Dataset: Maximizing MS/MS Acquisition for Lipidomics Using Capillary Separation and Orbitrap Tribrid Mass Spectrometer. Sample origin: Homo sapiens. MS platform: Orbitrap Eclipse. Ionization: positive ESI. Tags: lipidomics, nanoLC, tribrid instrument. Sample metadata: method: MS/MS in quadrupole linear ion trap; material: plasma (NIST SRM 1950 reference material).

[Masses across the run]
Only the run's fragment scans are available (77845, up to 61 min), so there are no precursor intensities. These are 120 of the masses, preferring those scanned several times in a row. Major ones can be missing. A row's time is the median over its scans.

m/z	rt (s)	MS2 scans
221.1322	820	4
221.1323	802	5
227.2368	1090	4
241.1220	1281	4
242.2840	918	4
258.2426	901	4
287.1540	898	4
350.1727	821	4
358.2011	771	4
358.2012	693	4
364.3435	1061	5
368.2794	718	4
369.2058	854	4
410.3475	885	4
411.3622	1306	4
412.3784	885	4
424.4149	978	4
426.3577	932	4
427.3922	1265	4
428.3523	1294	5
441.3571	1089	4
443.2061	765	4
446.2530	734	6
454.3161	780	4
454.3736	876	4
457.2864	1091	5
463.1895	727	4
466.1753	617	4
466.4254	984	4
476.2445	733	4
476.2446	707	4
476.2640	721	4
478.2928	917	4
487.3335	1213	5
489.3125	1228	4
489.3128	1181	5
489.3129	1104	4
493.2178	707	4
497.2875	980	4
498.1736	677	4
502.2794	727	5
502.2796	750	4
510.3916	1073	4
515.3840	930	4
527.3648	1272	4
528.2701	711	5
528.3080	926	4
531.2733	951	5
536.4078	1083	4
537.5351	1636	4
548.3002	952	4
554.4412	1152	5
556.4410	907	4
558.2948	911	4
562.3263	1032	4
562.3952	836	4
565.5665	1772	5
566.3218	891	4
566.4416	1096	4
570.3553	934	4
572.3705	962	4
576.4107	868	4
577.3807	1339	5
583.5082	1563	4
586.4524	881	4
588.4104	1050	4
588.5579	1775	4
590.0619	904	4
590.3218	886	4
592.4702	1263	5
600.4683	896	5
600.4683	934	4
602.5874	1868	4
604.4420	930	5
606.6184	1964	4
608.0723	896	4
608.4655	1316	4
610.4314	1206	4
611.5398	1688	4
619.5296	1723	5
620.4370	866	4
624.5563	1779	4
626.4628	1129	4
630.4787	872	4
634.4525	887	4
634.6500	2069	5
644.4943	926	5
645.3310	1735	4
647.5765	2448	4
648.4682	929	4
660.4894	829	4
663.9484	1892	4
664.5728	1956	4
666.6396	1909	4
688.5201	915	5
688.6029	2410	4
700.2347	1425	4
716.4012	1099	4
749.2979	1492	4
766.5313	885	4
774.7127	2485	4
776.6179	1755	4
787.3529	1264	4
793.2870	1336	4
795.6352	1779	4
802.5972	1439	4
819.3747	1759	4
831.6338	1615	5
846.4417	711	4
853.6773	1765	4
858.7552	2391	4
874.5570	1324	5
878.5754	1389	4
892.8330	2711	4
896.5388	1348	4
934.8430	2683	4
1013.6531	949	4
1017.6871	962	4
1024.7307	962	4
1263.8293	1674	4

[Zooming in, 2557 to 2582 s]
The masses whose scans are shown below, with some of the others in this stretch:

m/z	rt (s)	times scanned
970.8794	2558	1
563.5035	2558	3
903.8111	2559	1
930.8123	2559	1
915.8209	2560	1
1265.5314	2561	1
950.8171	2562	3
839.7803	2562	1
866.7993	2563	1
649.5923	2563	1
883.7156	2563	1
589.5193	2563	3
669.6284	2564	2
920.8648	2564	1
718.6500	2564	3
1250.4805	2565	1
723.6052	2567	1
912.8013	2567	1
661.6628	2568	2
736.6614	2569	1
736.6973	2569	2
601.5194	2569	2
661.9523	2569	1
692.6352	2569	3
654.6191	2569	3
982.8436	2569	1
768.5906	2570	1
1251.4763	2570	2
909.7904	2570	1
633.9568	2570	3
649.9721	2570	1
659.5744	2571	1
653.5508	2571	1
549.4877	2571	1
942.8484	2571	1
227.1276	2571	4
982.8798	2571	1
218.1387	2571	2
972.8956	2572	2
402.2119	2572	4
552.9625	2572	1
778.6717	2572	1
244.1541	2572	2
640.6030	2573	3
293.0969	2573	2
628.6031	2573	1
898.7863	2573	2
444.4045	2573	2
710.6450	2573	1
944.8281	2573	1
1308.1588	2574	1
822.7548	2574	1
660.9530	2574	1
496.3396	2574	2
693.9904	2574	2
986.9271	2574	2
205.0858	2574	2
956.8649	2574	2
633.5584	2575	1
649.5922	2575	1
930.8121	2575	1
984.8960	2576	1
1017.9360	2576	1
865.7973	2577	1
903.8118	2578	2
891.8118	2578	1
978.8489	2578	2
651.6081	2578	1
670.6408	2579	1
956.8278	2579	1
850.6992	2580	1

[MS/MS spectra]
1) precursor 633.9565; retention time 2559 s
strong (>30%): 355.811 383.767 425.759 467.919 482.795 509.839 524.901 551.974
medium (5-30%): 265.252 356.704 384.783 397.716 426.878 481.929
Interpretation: Likely inorganic or metal-containing ion. (p = 0.65)

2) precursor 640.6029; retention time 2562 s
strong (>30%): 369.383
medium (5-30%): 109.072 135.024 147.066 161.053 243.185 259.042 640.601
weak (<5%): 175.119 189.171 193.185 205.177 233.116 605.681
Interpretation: Tentative composition C43H78NO2+. This scan alone may not settle the call. Some main peaks are unassigned, so the spectrum may be mixed.

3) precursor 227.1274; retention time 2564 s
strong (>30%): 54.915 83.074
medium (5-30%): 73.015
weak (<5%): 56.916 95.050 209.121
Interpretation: Tentative composition C12H19O4+. This scan alone may not settle the call. Some main peaks are unassigned, so the spectrum may be mixed.

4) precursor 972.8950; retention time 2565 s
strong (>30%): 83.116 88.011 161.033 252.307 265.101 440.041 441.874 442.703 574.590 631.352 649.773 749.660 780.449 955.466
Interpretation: Tentative composition C62H118NO6+. Some main peaks are unassigned, so the spectrum may be mixed.

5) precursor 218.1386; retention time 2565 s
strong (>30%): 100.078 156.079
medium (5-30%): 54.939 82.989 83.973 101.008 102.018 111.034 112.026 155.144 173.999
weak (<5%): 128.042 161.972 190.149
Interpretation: Tentative composition C10H20NO4+. Some main peaks are unassigned, so the spectrum may be mixed.

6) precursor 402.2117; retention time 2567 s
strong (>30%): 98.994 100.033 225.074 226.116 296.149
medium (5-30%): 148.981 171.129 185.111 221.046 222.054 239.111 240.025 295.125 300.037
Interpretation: Likely siloxane background ion. This scan alone may not settle the call. (p = 0.93)

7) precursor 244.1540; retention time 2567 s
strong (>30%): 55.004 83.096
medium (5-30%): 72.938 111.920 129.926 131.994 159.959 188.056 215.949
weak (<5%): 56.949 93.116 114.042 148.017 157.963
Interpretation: Tentative composition C12H22NO4+. This scan alone may not settle the call. Some main peaks are unassigned, so the spectrum may be mixed.

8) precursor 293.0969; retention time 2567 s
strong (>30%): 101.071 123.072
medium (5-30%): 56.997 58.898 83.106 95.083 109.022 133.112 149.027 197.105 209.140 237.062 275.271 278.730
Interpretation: No annotation.

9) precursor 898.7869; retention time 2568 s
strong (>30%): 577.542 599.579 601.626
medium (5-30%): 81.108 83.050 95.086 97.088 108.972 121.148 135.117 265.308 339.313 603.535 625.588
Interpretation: The ion is C57H104NO6+. (p = 0.95). Class: Glycerolipids.
Peaks: m/z 95.086 C7H11+; m/z 135.117 C10H15+; m/z 601.626 C42H81O+; m/z 603.535 C39H71O4+; m/z 625.588 C43H77O2+

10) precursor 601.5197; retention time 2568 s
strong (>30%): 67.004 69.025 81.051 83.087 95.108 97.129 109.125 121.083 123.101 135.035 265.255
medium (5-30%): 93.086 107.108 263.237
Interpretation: Tentative composition C39H69O4+.

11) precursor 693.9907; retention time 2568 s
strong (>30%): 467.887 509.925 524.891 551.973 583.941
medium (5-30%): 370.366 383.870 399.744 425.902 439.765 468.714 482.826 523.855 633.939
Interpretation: Likely inorganic or metal-containing ion. (p = 0.65)

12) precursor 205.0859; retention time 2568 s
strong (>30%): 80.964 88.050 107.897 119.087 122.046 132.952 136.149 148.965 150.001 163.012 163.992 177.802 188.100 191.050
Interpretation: Tentative composition C12H13O3+. Some main peaks are unassigned, so the spectrum may be mixed.

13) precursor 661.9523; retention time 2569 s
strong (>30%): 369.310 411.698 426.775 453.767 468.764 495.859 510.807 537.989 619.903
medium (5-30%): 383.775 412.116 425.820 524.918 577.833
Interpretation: Likely inorganic or metal-containing ion. (p = 0.65)

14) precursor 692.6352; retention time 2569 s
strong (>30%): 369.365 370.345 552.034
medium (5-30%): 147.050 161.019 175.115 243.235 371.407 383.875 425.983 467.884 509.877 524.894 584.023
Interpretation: Tentative composition C47H82NO2+. This scan alone may not settle the call. Some main peaks are unassigned, so the spectrum may be mixed.

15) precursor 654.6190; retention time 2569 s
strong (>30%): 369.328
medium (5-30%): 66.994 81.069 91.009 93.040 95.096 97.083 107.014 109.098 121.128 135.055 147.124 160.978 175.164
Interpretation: The ion is C44H80NO2+. This scan alone may not settle the call. Some main peaks are unassigned, so the spectrum may be mixed.

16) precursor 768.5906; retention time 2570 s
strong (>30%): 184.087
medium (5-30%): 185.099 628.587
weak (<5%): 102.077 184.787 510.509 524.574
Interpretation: Tentatively the lipid PC 36:2 (C44H84NO8P, [M+H-H2O]+). (p = 0.57).
Peaks: m/z 184.087 C13H12O+•

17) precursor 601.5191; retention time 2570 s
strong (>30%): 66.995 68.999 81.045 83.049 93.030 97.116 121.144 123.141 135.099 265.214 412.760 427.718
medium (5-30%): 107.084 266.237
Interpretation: Tentative composition C39H69O4+. This scan alone may not settle the call. Some main peaks are unassigned, so the spectrum may be mixed.

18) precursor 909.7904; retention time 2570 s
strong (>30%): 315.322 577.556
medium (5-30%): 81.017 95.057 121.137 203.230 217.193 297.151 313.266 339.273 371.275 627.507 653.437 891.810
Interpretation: Tentative composition C59H105O6+. Some main peaks are unassigned, so the spectrum may be mixed.

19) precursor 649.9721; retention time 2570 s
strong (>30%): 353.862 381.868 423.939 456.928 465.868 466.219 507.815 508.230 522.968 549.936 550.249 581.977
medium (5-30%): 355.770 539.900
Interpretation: Likely inorganic or metal-containing ion. (p = 0.65)

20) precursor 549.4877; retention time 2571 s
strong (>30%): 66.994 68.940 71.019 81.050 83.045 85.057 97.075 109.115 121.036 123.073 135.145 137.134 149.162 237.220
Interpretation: Tentative composition C35H65O4+.

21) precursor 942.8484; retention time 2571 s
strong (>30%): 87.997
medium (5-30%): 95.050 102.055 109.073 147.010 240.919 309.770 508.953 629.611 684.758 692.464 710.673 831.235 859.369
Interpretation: The ion is C60H112NO6+. Some main peaks are unassigned, so the spectrum may be mixed.

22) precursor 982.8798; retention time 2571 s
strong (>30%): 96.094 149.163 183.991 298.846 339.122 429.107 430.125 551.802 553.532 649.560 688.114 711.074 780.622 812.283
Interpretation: Tentative composition C63H116NO6+. Some main peaks are unassigned, so the spectrum may be mixed.

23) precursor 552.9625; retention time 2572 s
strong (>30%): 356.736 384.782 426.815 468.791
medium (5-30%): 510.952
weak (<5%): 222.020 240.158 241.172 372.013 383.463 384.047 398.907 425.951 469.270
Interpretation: Likely inorganic or metal-containing ion. (p = 0.65)

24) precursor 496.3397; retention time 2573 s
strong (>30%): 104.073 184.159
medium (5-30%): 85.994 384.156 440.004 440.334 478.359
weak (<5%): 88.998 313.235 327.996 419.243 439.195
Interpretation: Tentative composition C24H51NO7P+. Some main peaks are unassigned, so the spectrum may be mixed.

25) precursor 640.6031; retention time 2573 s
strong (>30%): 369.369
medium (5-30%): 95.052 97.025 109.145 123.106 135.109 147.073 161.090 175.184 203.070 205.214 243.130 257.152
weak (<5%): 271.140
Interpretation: Tentative composition C43H78NO2+. This scan alone may not settle the call.

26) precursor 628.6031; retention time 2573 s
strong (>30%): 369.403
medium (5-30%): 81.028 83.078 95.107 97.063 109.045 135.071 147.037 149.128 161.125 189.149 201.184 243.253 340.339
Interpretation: Tentative composition C42H78NO2+. This scan alone may not settle the call. Some main peaks are unassigned, so the spectrum may be mixed.

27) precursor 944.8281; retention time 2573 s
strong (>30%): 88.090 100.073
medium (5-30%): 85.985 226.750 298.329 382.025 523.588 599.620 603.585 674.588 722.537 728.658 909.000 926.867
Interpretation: Tentative composition C59H110NO7+. This ion alone may not settle the call. Some main peaks are unassigned, so the spectrum may be mixed.

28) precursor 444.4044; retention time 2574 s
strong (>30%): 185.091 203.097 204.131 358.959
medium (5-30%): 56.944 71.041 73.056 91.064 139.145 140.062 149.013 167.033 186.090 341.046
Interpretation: Tentative composition C26H54NO4+. Some main peaks are unassigned, so the spectrum may be mixed.

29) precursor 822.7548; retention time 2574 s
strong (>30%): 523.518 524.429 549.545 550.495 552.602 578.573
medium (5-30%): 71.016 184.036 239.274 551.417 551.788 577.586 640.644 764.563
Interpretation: Tentative composition C51H100NO6+. (p = 0.74). Class: Glycerolipids.
Peaks: m/z 184.036 C8H8O5+•; m/z 524.429 C31H58NO5+

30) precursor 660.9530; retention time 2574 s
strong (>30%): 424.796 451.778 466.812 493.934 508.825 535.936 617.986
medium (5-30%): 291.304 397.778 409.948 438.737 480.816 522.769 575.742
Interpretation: Likely inorganic or metal-containing ion. (p = 0.65)

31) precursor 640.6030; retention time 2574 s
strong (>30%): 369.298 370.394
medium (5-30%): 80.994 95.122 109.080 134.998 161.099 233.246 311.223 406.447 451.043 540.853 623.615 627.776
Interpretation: Tentative composition C43H78NO2+. This scan alone may not settle the call. Some main peaks are unassigned, so the spectrum may be mixed.

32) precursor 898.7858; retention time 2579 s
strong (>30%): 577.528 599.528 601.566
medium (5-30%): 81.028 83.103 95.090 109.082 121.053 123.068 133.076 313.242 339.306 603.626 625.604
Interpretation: Tentative composition C57H104NO6+.

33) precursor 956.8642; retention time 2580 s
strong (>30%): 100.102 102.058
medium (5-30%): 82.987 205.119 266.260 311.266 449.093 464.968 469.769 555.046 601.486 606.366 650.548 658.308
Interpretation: Tentative composition C61H114NO6+. Some main peaks are unassigned, so the spectrum may be mixed.

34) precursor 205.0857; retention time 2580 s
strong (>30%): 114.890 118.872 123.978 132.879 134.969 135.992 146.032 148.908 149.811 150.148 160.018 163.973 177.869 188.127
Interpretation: No annotation.

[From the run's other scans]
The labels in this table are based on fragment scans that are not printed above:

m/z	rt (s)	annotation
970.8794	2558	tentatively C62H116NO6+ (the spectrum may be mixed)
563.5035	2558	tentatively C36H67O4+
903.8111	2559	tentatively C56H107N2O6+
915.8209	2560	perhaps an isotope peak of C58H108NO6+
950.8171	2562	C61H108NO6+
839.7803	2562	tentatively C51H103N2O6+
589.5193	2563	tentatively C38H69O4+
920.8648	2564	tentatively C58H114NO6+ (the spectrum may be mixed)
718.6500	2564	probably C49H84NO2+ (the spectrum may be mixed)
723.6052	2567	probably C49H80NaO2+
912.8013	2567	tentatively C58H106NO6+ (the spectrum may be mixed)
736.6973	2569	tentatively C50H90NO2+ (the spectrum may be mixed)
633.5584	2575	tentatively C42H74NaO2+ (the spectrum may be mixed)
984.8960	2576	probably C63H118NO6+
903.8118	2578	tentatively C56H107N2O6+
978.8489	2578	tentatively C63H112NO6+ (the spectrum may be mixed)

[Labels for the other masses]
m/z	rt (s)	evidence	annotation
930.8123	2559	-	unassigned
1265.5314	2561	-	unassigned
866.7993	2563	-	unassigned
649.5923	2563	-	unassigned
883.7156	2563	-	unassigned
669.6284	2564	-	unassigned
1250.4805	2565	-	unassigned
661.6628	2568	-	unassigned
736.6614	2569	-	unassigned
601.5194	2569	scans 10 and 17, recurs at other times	tentatively C39H69O4+ (perhaps background, or a peak's tail)
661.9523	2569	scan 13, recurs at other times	probably an inorganic or metal-containing ion (perhaps background, or a peak's tail)
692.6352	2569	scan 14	tentatively C47H82NO2+ (the spectrum may be mixed)
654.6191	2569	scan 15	probably C44H80NO2+ (the spectrum may be mixed)
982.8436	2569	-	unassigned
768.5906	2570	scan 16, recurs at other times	tentatively PC 36:2, C44H84NO8P [M+H-H2O]+ (perhaps background, or a peak's tail)
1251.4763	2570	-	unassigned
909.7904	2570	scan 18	tentatively C59H105O6+ (the spectrum may be mixed)
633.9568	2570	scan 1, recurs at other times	probably an inorganic or metal-containing ion (perhaps background, or a peak's tail)
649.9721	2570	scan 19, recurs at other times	probably an inorganic or metal-containing ion (perhaps background, or a peak's tail)
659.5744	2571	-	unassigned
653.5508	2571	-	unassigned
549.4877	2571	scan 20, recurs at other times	tentatively C35H65O4+ (perhaps background, or a peak's tail)
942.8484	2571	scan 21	probably C60H112NO6+ (the spectrum may be mixed)
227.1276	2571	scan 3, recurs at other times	tentatively C12H19O4+ (the spectrum may be mixed) (perhaps background, or a peak's tail)
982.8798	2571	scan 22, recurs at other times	tentatively C63H116NO6+ (the spectrum may be mixed) (perhaps background, or a peak's tail)
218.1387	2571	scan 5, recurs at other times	tentatively C10H20NO4+ (the spectrum may be mixed) (perhaps background, or a peak's tail)
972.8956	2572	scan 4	tentatively C62H118NO6+ (the spectrum may be mixed)
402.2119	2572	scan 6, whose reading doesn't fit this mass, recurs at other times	unassigned (perhaps background, or a peak's tail)
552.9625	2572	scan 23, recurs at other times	probably an inorganic or metal-containing ion (perhaps background, or a peak's tail)
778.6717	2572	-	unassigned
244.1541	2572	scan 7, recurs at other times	tentatively C12H22NO4+ (the spectrum may be mixed) (perhaps background, or a peak's tail)
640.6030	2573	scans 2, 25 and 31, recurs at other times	tentatively C43H78NO2+ (the spectrum may be mixed) (perhaps background, or a peak's tail)
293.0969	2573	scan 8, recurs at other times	unassigned (perhaps background, or a peak's tail)
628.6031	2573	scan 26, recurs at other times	tentatively C42H78NO2+ (the spectrum may be mixed) (perhaps background, or a peak's tail)
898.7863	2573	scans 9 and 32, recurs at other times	C57H104NO6+ (perhaps background, or a peak's tail)
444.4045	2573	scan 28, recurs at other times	tentatively C26H54NO4+ (the spectrum may be mixed) (perhaps background, or a peak's tail)
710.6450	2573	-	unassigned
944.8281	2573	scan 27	tentatively C59H110NO7+ (the spectrum may be mixed)
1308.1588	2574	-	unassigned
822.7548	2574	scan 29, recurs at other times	tentatively C51H100NO6+ (perhaps background, or a peak's tail)
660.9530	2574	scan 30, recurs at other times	probably an inorganic or metal-containing ion (perhaps background, or a peak's tail)
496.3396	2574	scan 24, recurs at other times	tentatively C24H51NO7P+ (the spectrum may be mixed) (perhaps background, or a peak's tail)
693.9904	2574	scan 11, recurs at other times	probably an inorganic or metal-containing ion (perhaps background, or a peak's tail)
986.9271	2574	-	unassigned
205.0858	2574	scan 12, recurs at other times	tentatively C12H13O3+ (the spectrum may be mixed) (perhaps background, or a peak's tail)
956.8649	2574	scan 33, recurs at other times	tentatively C61H114NO6+ (the spectrum may be mixed) (perhaps background, or a peak's tail)
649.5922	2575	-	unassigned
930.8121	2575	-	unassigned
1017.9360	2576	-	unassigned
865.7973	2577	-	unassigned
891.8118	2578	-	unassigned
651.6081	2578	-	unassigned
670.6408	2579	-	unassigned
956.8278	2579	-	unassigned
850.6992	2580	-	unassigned